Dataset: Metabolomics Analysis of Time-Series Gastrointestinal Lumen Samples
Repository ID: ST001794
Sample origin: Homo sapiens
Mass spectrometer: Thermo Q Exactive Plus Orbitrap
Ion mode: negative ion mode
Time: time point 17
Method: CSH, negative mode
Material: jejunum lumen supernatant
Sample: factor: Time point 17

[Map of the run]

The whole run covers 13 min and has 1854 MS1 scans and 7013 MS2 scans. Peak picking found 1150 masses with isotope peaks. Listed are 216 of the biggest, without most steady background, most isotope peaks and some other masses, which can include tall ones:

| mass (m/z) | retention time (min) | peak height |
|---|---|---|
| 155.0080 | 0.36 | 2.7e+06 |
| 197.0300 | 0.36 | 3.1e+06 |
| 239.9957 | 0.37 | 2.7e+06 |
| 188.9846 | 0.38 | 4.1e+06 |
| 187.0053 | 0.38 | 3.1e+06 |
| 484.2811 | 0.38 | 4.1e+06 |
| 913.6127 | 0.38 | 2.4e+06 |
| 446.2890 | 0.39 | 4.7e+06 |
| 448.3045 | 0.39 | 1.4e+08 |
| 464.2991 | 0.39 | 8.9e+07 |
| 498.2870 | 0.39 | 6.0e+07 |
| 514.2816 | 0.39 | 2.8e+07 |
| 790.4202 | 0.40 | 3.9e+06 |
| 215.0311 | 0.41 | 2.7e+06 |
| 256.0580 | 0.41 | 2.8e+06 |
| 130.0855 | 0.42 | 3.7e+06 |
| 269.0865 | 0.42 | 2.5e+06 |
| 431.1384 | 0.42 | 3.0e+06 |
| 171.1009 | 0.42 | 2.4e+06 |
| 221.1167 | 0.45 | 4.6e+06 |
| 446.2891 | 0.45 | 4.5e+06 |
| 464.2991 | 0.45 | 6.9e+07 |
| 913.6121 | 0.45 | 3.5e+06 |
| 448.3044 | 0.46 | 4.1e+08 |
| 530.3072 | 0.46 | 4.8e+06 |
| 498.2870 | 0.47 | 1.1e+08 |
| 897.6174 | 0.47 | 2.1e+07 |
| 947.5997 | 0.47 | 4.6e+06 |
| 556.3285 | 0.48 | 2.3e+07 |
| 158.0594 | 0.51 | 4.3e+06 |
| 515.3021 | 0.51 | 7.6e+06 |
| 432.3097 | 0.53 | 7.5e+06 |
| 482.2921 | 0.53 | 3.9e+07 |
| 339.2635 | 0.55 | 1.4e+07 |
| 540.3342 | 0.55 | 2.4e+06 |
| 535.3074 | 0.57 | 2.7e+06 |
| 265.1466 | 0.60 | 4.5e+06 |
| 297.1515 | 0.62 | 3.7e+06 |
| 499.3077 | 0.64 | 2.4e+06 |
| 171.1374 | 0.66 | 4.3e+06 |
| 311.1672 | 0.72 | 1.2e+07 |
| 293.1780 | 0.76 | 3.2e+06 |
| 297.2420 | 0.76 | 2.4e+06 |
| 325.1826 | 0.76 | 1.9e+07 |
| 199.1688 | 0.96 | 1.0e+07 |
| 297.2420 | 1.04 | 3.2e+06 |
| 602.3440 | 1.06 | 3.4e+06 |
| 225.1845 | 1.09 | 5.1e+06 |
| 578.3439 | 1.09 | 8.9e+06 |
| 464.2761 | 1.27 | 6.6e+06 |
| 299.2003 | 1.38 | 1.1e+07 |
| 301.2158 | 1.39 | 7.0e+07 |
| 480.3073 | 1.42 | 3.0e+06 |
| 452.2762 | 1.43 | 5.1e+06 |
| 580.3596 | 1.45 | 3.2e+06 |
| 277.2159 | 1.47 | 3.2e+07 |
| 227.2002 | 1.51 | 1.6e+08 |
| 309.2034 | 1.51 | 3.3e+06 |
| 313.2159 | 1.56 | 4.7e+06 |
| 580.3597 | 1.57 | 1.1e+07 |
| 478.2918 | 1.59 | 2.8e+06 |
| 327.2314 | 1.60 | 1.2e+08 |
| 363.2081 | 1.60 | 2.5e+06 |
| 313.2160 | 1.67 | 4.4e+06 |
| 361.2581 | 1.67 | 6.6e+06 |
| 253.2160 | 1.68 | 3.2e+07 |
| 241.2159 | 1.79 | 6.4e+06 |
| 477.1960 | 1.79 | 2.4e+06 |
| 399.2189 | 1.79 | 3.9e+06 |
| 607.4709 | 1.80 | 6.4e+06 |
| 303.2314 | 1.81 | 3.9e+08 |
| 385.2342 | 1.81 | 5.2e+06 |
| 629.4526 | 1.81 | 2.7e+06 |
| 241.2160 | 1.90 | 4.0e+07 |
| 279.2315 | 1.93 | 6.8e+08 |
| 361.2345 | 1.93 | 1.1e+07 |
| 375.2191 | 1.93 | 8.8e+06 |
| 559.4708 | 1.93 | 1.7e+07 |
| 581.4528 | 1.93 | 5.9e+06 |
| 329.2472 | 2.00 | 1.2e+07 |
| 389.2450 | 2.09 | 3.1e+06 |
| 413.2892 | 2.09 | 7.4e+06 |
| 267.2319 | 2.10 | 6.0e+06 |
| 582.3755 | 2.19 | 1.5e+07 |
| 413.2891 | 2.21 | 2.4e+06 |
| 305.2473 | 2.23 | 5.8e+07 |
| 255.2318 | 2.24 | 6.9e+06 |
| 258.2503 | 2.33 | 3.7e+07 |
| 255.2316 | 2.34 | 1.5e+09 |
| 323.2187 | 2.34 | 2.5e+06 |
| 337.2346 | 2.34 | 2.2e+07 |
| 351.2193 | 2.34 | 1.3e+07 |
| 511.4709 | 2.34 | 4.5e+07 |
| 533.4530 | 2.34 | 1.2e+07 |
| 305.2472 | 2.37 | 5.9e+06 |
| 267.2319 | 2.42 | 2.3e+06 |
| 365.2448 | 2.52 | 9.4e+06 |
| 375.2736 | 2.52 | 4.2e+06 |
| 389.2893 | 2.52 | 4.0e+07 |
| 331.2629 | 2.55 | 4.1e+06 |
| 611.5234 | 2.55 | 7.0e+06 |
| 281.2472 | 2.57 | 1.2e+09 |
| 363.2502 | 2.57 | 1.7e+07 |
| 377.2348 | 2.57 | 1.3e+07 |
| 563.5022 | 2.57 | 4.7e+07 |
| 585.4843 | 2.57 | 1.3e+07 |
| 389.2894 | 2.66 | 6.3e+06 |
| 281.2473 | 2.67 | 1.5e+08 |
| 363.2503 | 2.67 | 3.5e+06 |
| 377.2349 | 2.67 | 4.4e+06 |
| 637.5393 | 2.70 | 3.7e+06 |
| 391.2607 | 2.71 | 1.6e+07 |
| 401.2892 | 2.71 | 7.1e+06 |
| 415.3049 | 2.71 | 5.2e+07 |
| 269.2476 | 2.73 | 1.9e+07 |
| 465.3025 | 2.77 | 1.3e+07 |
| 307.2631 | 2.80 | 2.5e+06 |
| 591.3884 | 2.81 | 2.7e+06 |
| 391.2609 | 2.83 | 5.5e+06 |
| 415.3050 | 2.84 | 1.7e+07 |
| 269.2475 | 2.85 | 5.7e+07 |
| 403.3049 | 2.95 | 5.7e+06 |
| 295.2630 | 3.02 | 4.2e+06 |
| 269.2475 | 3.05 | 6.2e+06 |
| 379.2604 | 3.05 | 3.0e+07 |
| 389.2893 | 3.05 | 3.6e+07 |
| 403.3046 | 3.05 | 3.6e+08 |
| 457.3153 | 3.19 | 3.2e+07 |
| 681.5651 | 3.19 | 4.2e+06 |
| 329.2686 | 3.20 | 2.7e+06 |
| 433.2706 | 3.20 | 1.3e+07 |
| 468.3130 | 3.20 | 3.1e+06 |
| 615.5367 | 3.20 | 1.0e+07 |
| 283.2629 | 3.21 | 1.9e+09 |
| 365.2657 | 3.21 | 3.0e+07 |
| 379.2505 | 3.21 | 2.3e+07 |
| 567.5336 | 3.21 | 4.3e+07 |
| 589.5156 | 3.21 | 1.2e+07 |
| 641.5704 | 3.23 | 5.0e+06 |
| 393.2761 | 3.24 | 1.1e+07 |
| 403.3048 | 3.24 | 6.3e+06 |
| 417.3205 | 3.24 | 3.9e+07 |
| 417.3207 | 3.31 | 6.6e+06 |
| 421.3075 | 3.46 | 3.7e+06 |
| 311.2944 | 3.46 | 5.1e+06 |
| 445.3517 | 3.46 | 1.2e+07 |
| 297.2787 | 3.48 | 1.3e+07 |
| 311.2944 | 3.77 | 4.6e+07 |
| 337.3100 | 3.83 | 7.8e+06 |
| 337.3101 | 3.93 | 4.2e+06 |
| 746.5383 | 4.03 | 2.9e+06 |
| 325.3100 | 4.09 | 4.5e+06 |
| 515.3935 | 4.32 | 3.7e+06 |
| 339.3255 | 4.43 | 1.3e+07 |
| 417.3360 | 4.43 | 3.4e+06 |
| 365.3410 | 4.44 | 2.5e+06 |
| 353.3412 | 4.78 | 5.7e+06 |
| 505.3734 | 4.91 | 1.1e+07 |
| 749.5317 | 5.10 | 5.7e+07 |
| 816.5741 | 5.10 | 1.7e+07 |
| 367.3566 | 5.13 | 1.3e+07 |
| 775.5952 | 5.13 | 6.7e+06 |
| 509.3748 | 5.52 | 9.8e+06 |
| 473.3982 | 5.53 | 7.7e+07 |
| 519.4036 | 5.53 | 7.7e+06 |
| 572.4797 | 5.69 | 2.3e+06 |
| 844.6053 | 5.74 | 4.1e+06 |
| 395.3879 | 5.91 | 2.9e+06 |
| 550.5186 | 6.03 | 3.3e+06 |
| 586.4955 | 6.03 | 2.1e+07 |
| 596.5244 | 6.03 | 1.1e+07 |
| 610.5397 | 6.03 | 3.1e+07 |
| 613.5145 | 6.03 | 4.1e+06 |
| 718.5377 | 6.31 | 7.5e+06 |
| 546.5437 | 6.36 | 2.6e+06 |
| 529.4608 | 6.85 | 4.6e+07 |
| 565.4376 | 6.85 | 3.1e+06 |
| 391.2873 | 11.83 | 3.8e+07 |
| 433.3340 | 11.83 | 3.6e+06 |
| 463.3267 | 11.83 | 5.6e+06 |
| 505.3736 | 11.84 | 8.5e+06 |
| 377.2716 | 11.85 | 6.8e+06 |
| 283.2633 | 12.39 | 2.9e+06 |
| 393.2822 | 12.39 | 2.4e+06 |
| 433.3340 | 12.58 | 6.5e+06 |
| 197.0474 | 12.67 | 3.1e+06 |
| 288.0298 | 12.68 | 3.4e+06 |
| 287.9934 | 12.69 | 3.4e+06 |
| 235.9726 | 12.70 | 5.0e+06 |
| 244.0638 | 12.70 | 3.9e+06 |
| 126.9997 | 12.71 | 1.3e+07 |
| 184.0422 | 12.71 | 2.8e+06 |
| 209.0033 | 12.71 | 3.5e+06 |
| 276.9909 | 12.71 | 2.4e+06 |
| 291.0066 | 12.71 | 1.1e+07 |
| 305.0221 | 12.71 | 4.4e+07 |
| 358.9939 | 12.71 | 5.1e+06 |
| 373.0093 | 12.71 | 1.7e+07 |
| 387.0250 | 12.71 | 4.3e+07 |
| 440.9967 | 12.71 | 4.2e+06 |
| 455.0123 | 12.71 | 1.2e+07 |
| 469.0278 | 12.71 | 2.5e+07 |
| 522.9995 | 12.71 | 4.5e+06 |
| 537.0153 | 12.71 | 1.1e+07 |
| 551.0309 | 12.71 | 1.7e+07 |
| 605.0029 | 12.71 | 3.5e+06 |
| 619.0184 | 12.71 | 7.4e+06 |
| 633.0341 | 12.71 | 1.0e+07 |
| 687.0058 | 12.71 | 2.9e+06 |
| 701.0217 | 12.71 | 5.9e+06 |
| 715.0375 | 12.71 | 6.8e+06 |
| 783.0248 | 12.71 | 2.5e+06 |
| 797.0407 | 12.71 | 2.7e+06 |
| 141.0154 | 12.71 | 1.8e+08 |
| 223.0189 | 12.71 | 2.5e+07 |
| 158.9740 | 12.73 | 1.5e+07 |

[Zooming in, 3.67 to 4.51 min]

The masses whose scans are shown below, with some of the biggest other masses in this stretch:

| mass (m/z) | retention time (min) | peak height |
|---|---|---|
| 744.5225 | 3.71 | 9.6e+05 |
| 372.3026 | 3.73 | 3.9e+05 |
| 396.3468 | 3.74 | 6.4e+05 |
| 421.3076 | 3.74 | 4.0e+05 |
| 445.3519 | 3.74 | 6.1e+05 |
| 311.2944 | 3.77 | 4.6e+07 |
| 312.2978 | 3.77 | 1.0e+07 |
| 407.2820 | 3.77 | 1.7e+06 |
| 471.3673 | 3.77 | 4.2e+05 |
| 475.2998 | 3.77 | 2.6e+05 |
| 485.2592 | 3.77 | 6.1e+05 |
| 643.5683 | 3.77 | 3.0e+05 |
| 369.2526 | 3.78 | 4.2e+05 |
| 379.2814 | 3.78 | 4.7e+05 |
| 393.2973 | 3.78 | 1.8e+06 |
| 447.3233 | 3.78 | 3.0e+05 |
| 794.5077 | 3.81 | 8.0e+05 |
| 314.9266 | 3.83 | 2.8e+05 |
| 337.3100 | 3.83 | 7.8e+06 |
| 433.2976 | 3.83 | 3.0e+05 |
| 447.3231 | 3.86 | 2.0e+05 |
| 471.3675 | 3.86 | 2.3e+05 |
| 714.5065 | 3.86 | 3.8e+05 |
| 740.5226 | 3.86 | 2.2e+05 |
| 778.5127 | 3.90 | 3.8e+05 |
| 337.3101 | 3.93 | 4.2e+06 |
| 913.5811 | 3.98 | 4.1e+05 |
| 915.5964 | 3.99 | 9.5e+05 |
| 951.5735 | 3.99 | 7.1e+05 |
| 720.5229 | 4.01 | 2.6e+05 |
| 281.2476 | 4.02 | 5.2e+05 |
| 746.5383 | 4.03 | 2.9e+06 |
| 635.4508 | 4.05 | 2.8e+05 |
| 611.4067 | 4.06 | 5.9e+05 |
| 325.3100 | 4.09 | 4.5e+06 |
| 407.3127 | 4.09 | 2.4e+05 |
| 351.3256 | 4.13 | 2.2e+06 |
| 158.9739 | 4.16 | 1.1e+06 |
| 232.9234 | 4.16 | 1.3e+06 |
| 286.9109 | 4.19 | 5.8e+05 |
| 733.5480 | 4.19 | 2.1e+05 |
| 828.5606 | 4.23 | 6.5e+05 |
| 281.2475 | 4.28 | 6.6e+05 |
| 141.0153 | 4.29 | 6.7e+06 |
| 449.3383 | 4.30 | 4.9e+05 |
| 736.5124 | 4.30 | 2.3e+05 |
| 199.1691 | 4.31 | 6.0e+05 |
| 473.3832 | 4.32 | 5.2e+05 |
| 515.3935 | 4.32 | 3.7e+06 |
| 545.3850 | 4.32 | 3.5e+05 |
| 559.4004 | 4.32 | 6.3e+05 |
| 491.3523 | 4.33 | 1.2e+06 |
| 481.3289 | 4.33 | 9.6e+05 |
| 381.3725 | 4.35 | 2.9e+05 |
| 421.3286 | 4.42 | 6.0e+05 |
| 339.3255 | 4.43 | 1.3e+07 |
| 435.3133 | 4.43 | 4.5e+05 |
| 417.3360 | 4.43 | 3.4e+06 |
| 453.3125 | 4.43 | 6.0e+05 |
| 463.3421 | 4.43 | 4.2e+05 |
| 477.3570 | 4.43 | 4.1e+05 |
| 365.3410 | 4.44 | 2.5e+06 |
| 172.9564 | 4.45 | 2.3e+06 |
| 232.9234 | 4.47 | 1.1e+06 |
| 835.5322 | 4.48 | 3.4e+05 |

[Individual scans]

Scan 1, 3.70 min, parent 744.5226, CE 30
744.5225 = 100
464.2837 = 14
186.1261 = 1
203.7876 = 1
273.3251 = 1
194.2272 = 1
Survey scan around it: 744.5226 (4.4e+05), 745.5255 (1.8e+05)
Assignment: Tentative composition C44H74NO6S-. Another ion of the same compound would help confirm this.

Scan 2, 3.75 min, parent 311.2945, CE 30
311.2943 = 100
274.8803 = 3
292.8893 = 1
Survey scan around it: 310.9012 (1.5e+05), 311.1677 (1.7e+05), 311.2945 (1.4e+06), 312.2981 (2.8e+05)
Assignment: Tentative composition C20H39O2-.

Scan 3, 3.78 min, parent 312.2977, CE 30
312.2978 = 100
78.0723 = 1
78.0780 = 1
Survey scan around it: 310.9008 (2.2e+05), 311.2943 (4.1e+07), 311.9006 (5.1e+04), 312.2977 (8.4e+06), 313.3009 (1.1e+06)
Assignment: Tentative composition C20H39O2-. The selected precursor is its M+1 isotope peak.

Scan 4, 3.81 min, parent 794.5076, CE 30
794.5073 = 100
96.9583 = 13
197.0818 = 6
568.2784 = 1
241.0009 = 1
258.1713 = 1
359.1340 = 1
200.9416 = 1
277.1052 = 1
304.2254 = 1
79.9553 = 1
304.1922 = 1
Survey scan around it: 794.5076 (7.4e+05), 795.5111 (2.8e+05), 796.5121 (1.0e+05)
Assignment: The ion is C40H76NO12S-.

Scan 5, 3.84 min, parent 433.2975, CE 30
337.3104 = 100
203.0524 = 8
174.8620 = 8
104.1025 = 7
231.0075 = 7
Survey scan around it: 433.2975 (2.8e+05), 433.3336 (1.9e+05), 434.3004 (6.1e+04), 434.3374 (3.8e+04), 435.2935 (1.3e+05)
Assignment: Tentative formulas, best first: C23H45O5S- 0.69. If right, neutral C23H46O5S, [M-H]-.

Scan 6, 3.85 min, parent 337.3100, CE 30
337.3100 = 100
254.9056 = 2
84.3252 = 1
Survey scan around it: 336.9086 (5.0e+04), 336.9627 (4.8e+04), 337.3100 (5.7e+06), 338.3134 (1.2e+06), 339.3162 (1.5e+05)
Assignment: Tentative composition C22H41O2-. This scan alone may not settle the call.

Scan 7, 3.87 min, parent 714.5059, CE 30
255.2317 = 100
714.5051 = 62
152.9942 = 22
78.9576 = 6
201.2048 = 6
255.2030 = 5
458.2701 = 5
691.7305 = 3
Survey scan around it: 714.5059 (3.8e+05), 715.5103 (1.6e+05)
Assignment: Likely formula C39H74NO8P ([M-H]-, ion C39H73NO8P-). Likely class: Glycerophospholipids. This scan alone may not settle the call.
Possible structures for C39H74NO8P [M-H]- (probability):
CCCCC=CCC=CCCCCCCCC(=O)NCCOP(=O)(O)OCC(O)COC(=O)CCCCCCCCCCCCCCCC (0.16)
CCCC=CCC=CCCCCCCCC(=O)NCCOP(=O)(O)OCC(O)COC(=O)CCCCCCCCCCCCCCCCC (0.13)
LNAPE 16:0/N-18:2, CCCCCC=CCC=CCCCCCCCC(=O)NCCOP(=O)(O)OCC(O)COC(=O)CCCCCCCCCCCCCCC (0.10)
CCCCCC=CCC=CCCCCCCCCCCCCCC(=O)NCCOP(=O)(O)OCC(O)COC(=O)CCCCCCCCC (0.04)
CCCCCC=CCC=CCCCCCCCCCCCCCCCC(=O)NCCOP(=O)(O)OCC(O)COC(=O)CCCCCCC (0.03)
other (0.54)
Annotated peaks:
152.9942: C3H6O5P-
255.2317: C16H31O2-
714.5051: C39H73NO8P- precursor

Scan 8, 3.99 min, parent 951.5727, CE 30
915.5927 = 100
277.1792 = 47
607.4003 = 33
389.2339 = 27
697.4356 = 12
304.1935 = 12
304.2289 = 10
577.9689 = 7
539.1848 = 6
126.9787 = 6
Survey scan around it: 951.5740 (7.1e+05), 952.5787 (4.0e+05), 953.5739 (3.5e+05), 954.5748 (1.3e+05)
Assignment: Likely formula C56H84O10 ([M+Cl]-, ion C56H84ClO10-).
Possible structures for C56H84O10 [M+Cl]- (probability):
CC(C)(C)c1cc(CCC(=O)OCC(CO)(COC(=O)CCc2cc(C(C)(C)C)c(O)c(C(C)(C)C)c2)COC(=O)CCc2cc(C(C)(C)C)c(O)c(C(C)(C)C)c2)cc(C(C)(C)C)c1O (0.50)
other (0.50)
Annotated peaks:
277.1792: C17H25O3-
697.4356: C46H62ClO3-
915.5927: C56H83O10-

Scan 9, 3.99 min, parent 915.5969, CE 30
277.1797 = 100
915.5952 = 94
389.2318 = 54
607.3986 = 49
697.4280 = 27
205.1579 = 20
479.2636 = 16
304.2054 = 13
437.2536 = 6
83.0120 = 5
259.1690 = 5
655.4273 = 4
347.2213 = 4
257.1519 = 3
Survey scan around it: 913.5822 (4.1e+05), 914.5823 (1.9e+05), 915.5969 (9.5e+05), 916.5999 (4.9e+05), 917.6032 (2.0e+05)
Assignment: Appears at about the same time as scan 8, and the two masses fit one molecule, C56H84O10, as [M+Cl]- there and [M-H]- here. Tentatively CC(C)(C)c1cc(CCC(=O)OCC(CO)(COC(=O)CCc2cc(C(C)(C)C)c(O)c(C(C)(C)C)c2)COC(=O)CCc2cc(C(C)(C)C)c(O)c(C(C)(C)C)c2)cc(C(C)(C)C)c1O (C56H84O10, [M-H]-). Likely class: Benzene and substituted derivatives.
Possible structures for C56H84O10 [M-H]- (probability):
CC(C)(C)c1cc(CCC(=O)OCC(CO)(COC(=O)CCc2cc(C(C)(C)C)c(O)c(C(C)(C)C)c2)COC(=O)CCc2cc(C(C)(C)C)c(O)c(C(C)(C)C)c2)cc(C(C)(C)C)c1O (0.62)
other (0.38)
Annotated peaks:
205.1579: C14H21O-
259.1690: C17H23O2-
277.1797: C17H25O3-
389.2318: C23H33O5-
437.2536: C24H37O7-
479.2636: C26H39O8-
607.3986: C38H55O6-
697.4280: C41H61O9-
915.5952: C56H83O10- precursor

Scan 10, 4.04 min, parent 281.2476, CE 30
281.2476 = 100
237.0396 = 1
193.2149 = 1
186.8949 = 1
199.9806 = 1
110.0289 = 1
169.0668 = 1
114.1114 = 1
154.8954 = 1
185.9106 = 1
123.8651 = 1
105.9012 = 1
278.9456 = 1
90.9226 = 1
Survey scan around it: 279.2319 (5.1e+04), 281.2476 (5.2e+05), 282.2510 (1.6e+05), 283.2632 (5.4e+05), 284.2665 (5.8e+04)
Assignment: Tentative composition C18H33O2-.

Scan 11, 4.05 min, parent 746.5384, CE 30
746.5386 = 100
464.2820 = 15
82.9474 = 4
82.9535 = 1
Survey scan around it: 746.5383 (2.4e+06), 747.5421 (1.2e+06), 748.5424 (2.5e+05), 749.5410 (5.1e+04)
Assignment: Tentatively CCCCCCCCC=CCCCCCCCC(=O)OC1CCC2(C)C(CCC3C2CCC2(C)C(C(C)CCC(=O)NCCS(=O)(=O)O)CCC32)C1 or a related isomer (C44H77NO6S, [M-H]-). Likely class: Steroids and steroid derivatives. This scan alone may not settle the call.
Annotated peaks:
464.2820: C26H42NO4S-
746.5386: C44H76NO6S- precursor

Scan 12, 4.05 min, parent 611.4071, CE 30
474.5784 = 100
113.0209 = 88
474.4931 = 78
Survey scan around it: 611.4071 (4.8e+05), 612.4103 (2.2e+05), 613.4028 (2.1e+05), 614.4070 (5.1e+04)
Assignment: Tentative composition C35H60ClO6-. Another ion of the same compound would help confirm this. Some main peaks are unassigned, so the spectrum may be mixed.

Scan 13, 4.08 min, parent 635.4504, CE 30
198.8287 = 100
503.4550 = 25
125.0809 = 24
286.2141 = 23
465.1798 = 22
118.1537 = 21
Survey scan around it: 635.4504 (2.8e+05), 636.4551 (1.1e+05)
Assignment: Tentative composition C37H63O8-. Some main peaks are unassigned, so the spectrum may be mixed.

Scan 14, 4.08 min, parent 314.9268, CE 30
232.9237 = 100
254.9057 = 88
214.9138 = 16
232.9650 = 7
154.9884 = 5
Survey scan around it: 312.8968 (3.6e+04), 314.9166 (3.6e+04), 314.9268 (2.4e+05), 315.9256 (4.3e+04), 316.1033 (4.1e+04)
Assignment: Likely inorganic or metal-containing ion.

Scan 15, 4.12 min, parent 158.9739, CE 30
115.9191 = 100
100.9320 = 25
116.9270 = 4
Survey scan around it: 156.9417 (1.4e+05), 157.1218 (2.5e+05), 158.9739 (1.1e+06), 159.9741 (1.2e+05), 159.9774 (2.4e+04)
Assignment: Likely inorganic or metal-containing ion.

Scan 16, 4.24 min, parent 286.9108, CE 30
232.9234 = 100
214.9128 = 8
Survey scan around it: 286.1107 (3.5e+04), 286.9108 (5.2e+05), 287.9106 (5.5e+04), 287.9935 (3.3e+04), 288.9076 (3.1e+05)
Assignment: Likely inorganic or metal-containing ion.

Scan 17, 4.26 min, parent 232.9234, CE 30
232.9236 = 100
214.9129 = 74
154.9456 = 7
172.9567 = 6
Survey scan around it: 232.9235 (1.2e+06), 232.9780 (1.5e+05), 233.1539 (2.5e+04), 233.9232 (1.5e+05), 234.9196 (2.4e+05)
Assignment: Likely inorganic or metal-containing ion.

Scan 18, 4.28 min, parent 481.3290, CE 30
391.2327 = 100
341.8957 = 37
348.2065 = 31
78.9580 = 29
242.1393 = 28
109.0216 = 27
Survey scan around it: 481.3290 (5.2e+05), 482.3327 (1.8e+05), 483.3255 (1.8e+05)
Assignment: Tentative composition C24H50O7P-. Some main peaks are unassigned, so the spectrum may be mixed.

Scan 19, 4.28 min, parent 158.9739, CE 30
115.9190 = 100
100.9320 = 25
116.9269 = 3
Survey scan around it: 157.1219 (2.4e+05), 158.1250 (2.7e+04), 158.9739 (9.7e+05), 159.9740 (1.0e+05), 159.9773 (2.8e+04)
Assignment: Likely inorganic or metal-containing ion.

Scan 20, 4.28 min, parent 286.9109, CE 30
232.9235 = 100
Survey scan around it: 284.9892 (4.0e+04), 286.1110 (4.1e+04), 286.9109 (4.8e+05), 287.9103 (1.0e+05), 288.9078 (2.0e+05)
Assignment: Likely inorganic or metal-containing ion. This scan alone may not settle the call.

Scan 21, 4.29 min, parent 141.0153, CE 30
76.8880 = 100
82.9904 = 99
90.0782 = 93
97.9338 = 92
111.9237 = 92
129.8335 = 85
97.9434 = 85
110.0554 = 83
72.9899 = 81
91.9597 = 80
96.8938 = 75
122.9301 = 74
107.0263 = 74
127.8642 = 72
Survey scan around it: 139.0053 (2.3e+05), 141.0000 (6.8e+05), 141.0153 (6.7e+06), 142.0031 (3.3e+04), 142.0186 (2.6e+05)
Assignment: Likely inorganic or metal-containing ion.

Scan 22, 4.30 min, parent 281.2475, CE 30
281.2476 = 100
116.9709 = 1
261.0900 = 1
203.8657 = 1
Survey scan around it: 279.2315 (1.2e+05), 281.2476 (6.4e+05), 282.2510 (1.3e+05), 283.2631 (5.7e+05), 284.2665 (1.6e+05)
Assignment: Tentative composition C18H33O2-.

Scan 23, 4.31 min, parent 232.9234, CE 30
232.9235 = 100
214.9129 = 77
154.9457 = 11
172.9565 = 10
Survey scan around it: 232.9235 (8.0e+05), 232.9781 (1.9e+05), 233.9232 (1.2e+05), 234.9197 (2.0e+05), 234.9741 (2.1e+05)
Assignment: Likely inorganic or metal-containing ion.

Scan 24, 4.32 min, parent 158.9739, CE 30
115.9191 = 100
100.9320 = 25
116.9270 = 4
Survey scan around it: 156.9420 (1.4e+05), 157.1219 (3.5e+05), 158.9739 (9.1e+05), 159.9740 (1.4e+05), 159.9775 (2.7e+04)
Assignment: Likely inorganic or metal-containing ion.

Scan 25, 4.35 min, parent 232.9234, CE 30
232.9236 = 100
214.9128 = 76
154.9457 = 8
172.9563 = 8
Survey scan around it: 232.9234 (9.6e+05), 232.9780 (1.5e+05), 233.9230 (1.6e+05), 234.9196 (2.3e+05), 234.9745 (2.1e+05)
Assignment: Likely inorganic or metal-containing ion.

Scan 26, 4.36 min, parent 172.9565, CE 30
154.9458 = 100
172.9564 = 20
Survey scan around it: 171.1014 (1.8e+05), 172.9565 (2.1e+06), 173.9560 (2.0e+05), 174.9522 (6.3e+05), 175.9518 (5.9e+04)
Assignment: Tentative composition C7H3Cl2O-. Possibly formed in the source.

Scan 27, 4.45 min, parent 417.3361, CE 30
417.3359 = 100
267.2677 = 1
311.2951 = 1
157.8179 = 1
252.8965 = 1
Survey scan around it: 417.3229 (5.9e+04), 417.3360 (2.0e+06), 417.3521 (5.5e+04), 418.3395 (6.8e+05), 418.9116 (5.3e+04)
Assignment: The ion is C27H45O3-.
Possible structures for C27H46O3 [M-H]- (probability):
octadecyl 3-(4-hydroxyphenyl)propanoate, CCCCCCCCCCCCCCCCCCOC(=O)CCc1ccc(O)cc1 (0.23)
octadecyl 3-(2-hydroxyphenyl)propanoate, CCCCCCCCCCCCCCCCCCOC(=O)CCc1ccccc1O (0.04)
octadecyl 3-(3-hydroxyphenyl)propanoate, CCCCCCCCCCCCCCCCCCOC(=O)CCc1cccc(O)c1 (0.03)
other (0.70)
Annotated peaks:
267.2677: C18H35O-
311.2951: C20H39O2-
417.3359: C27H45O3- precursor

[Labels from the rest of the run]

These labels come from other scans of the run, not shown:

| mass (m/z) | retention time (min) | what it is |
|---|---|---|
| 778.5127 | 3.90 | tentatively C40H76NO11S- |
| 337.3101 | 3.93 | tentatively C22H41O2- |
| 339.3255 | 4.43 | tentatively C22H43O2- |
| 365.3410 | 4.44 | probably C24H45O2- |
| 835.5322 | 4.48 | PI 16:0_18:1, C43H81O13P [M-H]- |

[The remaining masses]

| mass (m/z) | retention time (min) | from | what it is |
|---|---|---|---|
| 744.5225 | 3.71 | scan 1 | tentatively C44H74NO6S- |
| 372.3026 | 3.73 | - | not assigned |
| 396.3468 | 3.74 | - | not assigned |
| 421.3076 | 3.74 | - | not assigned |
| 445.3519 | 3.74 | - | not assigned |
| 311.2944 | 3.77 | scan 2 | tentatively C20H39O2-, which with 379.2814 and 393.2973 fits [M-H]- of C20H40O2 |
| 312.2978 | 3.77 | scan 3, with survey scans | probably an isotope peak of 311.2944 |
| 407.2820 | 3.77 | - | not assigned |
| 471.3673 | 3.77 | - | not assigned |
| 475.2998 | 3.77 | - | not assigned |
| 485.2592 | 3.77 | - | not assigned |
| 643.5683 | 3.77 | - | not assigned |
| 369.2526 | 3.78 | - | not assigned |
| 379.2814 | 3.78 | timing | probably [M-H+HCOONa]- of the molecule that gives 311.2944 (tentatively C20H40O2) |
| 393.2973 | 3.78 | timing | probably [M-H+CH3COONa]- of the molecule that gives 311.2944 (tentatively C20H40O2) |
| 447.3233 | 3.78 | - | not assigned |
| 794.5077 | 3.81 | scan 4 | probably C40H76NO12S- |
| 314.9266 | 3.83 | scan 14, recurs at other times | probably an inorganic or metal-containing ion (perhaps background, or a peak's tail) |
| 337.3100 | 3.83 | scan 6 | tentatively C22H41O2- |
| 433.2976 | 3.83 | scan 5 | not assigned |
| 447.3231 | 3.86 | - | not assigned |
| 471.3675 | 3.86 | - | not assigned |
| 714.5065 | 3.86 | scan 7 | probably C39H74NO8P [M-H]- |
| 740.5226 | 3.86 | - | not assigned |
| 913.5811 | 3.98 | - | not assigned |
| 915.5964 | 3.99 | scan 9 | tentatively CC(C)(C)c1cc(CCC(=O)OCC(CO)(COC(=O)CCc2cc(C(C)(C)C)c(O)c(C(C)(C)C)c2)COC(=O)CCc2cc(C(C)(C)C)c(O)c(C(C)(C)C)c2)cc(C(C)(C)C)c1O, C56H84O10 [M-H]-, usually a lab contaminant |
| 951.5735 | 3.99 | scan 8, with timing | probably [M+Cl]- of the molecule that gives 915.5964 (C56H84O10), usually a lab contaminant |
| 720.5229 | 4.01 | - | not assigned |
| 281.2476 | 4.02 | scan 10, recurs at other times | tentatively C18H33O2- (perhaps background, or a peak's tail) |
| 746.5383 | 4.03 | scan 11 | tentatively CCCCCCCCC=CCCCCCCCC(=O)OC1CCC2(C)C(CCC3C2CCC2(C)C(C(C)CCC(=O)NCCS(=O)(=O)O)CCC32)C1 or an isomer, C44H77NO6S [M-H]- |
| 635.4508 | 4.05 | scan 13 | tentatively C37H63O8- (the spectrum may be mixed) |
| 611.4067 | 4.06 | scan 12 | tentatively C35H60ClO6- (the spectrum may be mixed) |
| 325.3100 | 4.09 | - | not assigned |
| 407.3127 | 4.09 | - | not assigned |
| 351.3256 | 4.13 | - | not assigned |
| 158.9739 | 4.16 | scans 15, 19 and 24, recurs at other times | probably an inorganic or metal-containing ion (perhaps background, or a peak's tail) |
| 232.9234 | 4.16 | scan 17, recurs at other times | probably an inorganic or metal-containing ion (perhaps background, or a peak's tail) |
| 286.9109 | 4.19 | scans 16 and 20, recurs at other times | probably an inorganic or metal-containing ion (perhaps background, or a peak's tail) |
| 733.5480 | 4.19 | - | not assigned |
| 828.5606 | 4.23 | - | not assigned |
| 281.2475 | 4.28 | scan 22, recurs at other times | tentatively C18H33O2- (perhaps background, or a peak's tail) |
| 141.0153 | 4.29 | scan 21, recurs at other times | probably an inorganic or metal-containing ion (perhaps background, or a peak's tail) |
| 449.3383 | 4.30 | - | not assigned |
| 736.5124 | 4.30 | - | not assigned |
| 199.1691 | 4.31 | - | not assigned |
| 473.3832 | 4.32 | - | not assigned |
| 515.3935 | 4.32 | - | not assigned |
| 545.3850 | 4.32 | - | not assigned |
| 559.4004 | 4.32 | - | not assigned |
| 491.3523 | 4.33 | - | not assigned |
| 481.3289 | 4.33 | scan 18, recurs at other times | tentatively C24H50O7P- (the spectrum may be mixed) (perhaps background, or a peak's tail) |
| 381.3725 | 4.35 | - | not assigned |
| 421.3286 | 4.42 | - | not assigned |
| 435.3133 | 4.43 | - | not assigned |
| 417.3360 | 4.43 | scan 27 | C27H45O3-, which with 463.3421, 477.3570 and 453.3125 fits [M-H]- of C27H46O3 |
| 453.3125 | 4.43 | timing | probably [M+Cl]- of the molecule that gives 417.3360 (C27H46O3) |
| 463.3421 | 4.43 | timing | probably [M+HCOO]- of the molecule that gives 417.3360 (C27H46O3) |
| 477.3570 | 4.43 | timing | probably [M+CH3COO]- of the molecule that gives 417.3360 (C27H46O3) |
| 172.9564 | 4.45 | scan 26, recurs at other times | tentatively C7H3Cl2O- (perhaps background, or a peak's tail) |
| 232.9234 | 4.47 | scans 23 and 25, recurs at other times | probably an inorganic or metal-containing ion (perhaps background, or a peak's tail) |

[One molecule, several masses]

- At 3.77 min, 3 masses probably come from one molecule, C20H40O2: 311.2944 [M-H]-, 379.2814 [M-H+HCOONa]- and 393.2973 [M-H+CH3COONa]-.
- At 3.99 min, 2 masses probably come from one molecule, tentatively CC(C)(C)c1cc(CCC(=O)OCC(CO)(COC(=O)CCc2cc(C(C)(C)C)c(O)c(C(C)(C)C)c2)COC(=O)CCc2cc(C(C)(C)C)c(O)c(C(C)(C)C)c2)cc(C(C)(C)C)c1O (C56H84O10), usually a lab contaminant: 915.5964 [M-H]- and 951.5735 [M+Cl]-.
- At 4.43 min, 4 masses probably come from one molecule, C27H46O3: 417.3360 [M-H]-, 463.3421 [M+HCOO]-, 477.3570 [M+CH3COO]- and 453.3125 [M+Cl]-.